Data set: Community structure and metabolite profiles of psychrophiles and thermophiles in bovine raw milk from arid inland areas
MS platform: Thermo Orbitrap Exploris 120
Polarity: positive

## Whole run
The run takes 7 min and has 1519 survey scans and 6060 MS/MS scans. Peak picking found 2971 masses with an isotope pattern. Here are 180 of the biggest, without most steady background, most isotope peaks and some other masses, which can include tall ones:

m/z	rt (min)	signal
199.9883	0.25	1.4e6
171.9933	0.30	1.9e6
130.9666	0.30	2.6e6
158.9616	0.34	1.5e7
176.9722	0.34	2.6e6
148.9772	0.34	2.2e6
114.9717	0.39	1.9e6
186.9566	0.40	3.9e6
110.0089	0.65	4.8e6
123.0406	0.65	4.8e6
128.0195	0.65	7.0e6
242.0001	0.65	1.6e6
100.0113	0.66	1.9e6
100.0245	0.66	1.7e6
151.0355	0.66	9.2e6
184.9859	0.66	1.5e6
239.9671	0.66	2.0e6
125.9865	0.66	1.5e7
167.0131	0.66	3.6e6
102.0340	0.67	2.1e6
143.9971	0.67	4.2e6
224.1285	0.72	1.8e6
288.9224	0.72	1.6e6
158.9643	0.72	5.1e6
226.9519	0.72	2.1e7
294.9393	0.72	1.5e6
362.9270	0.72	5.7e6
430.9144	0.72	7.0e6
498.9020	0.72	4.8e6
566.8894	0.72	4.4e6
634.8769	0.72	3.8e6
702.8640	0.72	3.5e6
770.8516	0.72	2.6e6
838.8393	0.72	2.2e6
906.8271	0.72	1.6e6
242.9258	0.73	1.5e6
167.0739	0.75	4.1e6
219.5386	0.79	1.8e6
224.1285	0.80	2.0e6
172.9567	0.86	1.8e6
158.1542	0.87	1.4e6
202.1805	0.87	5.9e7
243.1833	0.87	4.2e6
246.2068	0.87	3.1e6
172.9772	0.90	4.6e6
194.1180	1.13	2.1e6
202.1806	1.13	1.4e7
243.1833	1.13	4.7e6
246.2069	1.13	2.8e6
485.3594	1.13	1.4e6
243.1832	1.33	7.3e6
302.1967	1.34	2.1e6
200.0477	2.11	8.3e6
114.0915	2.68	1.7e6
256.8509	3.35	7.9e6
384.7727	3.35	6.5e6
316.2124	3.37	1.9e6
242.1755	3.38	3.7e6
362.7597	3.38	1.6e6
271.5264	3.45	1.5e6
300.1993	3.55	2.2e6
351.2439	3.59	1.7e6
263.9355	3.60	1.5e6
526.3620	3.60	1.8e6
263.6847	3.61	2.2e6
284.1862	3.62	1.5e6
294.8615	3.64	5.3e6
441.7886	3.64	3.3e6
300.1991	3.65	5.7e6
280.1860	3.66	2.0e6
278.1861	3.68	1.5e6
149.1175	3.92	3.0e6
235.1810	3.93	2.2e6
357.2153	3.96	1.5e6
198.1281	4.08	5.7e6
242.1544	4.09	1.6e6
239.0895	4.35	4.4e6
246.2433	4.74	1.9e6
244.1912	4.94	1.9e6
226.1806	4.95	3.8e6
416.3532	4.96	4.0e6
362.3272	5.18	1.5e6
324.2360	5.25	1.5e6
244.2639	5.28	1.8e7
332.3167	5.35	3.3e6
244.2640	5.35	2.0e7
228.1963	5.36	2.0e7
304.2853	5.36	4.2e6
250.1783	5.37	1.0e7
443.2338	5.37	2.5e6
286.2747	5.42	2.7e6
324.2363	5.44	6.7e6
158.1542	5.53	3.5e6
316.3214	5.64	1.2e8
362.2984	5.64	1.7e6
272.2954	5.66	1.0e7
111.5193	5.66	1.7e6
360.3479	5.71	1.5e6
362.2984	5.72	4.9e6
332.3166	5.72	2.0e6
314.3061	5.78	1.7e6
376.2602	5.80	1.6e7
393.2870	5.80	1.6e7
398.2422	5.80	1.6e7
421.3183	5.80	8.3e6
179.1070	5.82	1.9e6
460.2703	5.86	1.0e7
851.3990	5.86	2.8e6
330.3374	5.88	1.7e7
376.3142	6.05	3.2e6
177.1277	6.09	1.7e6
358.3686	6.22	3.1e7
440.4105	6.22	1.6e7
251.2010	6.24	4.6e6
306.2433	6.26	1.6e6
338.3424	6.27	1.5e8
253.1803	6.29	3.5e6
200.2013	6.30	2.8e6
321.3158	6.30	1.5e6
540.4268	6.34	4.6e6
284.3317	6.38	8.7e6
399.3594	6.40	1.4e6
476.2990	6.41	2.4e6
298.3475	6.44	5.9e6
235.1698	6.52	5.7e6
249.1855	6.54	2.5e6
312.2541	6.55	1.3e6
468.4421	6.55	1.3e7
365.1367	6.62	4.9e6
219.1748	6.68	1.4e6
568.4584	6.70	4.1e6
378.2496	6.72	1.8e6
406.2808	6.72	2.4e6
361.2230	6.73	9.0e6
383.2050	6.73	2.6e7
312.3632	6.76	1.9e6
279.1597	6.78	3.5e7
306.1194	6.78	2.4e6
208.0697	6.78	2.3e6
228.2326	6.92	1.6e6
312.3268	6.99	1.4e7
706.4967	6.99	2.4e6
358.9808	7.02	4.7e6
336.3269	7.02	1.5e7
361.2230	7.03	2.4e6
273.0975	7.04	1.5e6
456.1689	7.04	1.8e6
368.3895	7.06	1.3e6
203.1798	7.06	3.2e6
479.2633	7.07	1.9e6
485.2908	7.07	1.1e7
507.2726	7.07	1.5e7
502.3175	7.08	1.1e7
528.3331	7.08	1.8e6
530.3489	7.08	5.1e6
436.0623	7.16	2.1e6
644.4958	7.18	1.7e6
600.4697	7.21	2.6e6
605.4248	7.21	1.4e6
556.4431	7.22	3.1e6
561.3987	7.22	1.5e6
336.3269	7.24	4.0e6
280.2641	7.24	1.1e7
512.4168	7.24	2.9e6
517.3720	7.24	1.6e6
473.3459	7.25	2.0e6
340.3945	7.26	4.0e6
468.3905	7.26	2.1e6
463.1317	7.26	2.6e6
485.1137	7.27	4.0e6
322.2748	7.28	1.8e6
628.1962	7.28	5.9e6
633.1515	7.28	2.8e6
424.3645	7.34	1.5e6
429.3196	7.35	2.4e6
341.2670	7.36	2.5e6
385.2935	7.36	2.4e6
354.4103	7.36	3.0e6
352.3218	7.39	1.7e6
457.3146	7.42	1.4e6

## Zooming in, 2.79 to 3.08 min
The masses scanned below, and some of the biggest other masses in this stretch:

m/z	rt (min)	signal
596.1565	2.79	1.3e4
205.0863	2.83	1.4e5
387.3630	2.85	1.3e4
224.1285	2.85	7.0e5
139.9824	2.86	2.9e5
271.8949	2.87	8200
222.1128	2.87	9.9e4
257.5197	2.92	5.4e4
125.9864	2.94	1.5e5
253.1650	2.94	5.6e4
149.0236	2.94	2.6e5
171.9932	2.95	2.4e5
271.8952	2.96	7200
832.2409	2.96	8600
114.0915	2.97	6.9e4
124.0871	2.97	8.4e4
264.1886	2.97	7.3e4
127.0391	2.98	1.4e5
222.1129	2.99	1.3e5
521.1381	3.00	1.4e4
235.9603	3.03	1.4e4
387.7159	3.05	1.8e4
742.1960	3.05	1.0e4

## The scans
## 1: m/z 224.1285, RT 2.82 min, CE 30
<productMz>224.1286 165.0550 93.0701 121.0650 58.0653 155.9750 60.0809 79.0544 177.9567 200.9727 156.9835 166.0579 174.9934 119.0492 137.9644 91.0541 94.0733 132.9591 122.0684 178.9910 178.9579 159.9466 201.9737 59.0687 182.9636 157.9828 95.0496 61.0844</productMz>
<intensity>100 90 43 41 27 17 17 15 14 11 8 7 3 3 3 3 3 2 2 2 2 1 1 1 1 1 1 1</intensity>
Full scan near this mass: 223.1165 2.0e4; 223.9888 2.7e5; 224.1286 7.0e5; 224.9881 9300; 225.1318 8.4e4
The ion is C12H18NO3+.
Peak assignments:
- 58.0653 C3H8N+ loss of C9H10O3
- 60.0809 C3H10N+ loss of C9H8O3
- 79.0544 C6H7+ loss of C6H11NO3
- 93.0701 C7H9+ loss of C5H9NO3
- 121.0650 C8H9O+ loss of C4H9NO2
- 165.0550 C9H9O3+ loss of C3H9N
- 224.1286 C12H18NO3+ precursor

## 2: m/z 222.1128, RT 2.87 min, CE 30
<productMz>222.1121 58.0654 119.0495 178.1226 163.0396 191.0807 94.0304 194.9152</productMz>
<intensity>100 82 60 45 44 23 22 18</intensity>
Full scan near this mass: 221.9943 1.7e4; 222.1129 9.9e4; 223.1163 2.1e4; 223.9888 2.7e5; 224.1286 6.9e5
The ion is C12H16NO3+.
Peak assignments:
- 58.0654 C3H8N+ loss of C9H8O3
- 119.0495 C8H7O+ loss of C4H9NO2
- 163.0396 C9H7O3+ loss of C3H9N
- 178.1226 C11H16NO+ loss of CO2
- 222.1121 C12H16NO3+ precursor

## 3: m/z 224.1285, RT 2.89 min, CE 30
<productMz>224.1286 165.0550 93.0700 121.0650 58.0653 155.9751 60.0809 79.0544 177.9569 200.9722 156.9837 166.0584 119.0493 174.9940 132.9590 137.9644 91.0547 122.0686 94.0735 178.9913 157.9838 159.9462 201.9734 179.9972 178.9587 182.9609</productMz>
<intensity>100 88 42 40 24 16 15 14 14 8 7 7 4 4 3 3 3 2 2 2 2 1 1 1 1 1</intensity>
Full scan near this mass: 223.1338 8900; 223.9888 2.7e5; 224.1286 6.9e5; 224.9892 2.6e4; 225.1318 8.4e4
The ion is C12H18NO3+.
Peak assignments:
- 58.0653 C3H8N+ loss of C9H10O3
- 60.0809 C3H10N+ loss of C9H8O3
- 79.0544 C6H7+ loss of C6H11NO3
- 93.0700 C7H9+ loss of C5H9NO3
- 119.0493 C8H7O+ loss of C4H11NO2
- 121.0650 C8H9O+ loss of C4H9NO2
- 165.0550 C9H9O3+ loss of C3H9N
- 224.1286 C12H18NO3+ precursor

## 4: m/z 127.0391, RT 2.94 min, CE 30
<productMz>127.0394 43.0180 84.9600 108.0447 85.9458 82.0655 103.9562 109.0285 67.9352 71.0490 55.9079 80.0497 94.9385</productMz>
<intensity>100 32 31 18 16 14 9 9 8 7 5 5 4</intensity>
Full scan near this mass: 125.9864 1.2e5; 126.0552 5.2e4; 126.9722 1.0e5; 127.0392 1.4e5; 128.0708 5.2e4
The ion is C6H7O3+.

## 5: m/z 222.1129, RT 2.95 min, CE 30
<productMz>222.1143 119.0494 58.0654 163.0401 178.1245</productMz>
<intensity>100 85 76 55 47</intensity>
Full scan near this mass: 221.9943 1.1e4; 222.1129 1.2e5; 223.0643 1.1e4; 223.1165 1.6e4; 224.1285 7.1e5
The ion is C12H16NO3+.
Peak assignments:
- 58.0654 C3H8N+ loss of C9H8O3
- 119.0494 C8H7O+ loss of C4H9NO2
- 163.0401 C9H7O3+ loss of C3H9N
- 222.1143 C12H16NO3+ precursor

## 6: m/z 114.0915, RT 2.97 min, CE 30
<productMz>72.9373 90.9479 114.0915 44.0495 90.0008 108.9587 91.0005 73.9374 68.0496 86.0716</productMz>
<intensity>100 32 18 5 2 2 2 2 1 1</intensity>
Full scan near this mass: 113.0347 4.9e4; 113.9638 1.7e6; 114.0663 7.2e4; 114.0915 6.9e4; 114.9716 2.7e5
Best ion formula, uncertain: C6H12NO+. Much of the strong signal is not assigned to this ion. The spectrum may be mixed.

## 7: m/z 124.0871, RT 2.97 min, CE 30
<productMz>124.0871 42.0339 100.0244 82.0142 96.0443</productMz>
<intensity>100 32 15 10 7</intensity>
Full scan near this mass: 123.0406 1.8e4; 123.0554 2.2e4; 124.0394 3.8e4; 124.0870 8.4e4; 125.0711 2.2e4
The ion is C6H10N3+.
Peak assignments:
- 42.0339 C2H4N+ loss of C4H6N2
- 124.0871 C6H10N3+ precursor
Possible structures for C6H9N3 [M+H]+ (probability):
- Ampyzine, CN(C)c1cnccn1 0.11
- something else 0.89

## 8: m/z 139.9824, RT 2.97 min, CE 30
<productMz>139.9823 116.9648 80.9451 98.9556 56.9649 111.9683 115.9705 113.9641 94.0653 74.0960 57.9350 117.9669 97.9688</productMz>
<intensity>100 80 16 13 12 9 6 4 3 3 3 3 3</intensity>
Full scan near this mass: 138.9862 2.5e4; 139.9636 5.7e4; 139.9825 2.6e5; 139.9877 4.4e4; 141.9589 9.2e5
Reads as inorganic or metal-containing ion.

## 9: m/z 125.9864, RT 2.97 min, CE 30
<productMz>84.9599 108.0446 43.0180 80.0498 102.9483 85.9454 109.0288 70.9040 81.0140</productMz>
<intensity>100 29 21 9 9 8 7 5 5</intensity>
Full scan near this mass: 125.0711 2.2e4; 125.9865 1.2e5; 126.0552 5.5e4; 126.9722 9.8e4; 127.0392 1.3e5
Reads as inorganic or metal-containing ion.

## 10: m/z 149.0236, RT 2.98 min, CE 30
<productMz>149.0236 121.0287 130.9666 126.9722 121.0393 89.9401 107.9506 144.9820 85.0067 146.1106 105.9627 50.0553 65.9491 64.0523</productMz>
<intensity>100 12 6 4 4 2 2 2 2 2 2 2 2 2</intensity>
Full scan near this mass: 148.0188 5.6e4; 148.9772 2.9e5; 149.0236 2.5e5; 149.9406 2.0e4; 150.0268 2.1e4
Best ion formula, uncertain: C8H5O3+. May be an in-source fragment. The spectrum may be mixed.

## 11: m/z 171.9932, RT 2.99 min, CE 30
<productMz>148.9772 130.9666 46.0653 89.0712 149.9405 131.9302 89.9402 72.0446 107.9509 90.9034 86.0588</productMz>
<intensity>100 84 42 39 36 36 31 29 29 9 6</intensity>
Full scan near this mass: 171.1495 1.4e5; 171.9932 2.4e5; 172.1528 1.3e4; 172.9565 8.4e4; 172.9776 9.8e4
Reads as inorganic or metal-containing ion.

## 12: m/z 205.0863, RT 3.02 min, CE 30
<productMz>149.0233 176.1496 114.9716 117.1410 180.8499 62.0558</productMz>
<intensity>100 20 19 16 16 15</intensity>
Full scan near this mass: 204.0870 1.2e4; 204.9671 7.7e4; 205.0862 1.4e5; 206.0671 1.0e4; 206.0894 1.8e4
The ion is C12H13O3+.
Peak assignments:
- 149.0233 C8H5O3+ loss of C4H8

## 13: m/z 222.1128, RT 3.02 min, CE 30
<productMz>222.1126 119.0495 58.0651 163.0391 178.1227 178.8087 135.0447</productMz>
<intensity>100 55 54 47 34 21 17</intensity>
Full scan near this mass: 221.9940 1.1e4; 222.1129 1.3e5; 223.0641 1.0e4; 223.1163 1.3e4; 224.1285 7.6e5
The ion is C12H16NO3+.
Peak assignments:
- 58.0651 C3H8N+ loss of C9H8O3
- 119.0495 C8H7O+ loss of C4H9NO2
- 135.0447 C8H7O2+ loss of C4H9NO
- 163.0391 C9H7O3+ loss of C3H9N
- 178.1227 C11H16NO+ loss of CO2
- 222.1126 C12H16NO3+ precursor
Possible structures for C12H16NO3 [M]+ (probability):
- C[N+](C)(C)CC(=O)c1ccc(C(=O)O)cc1 (in silico) 0.09
- C[N+](C)(C)C(C(=O)O)C(=O)c1ccccc1 (in silico) 0.07
- something else 0.84

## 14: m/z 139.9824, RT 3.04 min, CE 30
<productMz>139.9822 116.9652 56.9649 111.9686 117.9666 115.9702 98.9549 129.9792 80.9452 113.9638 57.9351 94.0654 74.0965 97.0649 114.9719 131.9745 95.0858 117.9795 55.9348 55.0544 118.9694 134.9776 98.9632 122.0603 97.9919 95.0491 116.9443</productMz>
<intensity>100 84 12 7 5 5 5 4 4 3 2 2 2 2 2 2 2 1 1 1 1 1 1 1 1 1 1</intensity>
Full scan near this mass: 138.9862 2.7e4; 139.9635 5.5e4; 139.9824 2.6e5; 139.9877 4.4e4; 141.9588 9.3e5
Reads as inorganic or metal-containing ion. This scan alone may not settle the call.

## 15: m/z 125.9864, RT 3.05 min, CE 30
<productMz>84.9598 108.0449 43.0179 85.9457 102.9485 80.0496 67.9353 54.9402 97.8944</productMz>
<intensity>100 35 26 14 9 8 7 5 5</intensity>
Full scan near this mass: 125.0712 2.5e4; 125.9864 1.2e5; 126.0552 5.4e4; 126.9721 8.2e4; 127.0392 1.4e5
Reads as inorganic or metal-containing ion.

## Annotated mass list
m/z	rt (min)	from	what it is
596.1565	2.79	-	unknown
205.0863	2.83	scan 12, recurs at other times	C12H13O3+ (perhaps background, or a peak's tail)
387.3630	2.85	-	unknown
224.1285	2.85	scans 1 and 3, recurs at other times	C12H18NO3+ (perhaps background, or a peak's tail)
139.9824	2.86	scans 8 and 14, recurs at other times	probably an inorganic or metal-containing ion (perhaps background, or a peak's tail)
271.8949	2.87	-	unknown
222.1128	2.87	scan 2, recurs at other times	C12H16NO3+ (perhaps background, or a peak's tail)
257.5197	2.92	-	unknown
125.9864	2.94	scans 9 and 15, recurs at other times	probably an inorganic or metal-containing ion (perhaps background, or a peak's tail)
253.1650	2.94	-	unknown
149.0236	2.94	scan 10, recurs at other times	tentatively C8H5O3+ (the spectrum may be mixed) (perhaps background, or a peak's tail)
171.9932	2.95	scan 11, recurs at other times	probably an inorganic or metal-containing ion (perhaps background, or a peak's tail)
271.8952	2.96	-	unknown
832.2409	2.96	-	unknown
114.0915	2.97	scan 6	tentatively C6H12NO+ (the spectrum may be mixed)
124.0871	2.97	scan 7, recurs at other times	C6H10N3+ (perhaps background, or a peak's tail)
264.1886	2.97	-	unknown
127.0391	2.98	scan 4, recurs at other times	probably C6H7O3+ (perhaps background, or a peak's tail)
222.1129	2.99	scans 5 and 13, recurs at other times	C12H16NO3+ (perhaps background, or a peak's tail)
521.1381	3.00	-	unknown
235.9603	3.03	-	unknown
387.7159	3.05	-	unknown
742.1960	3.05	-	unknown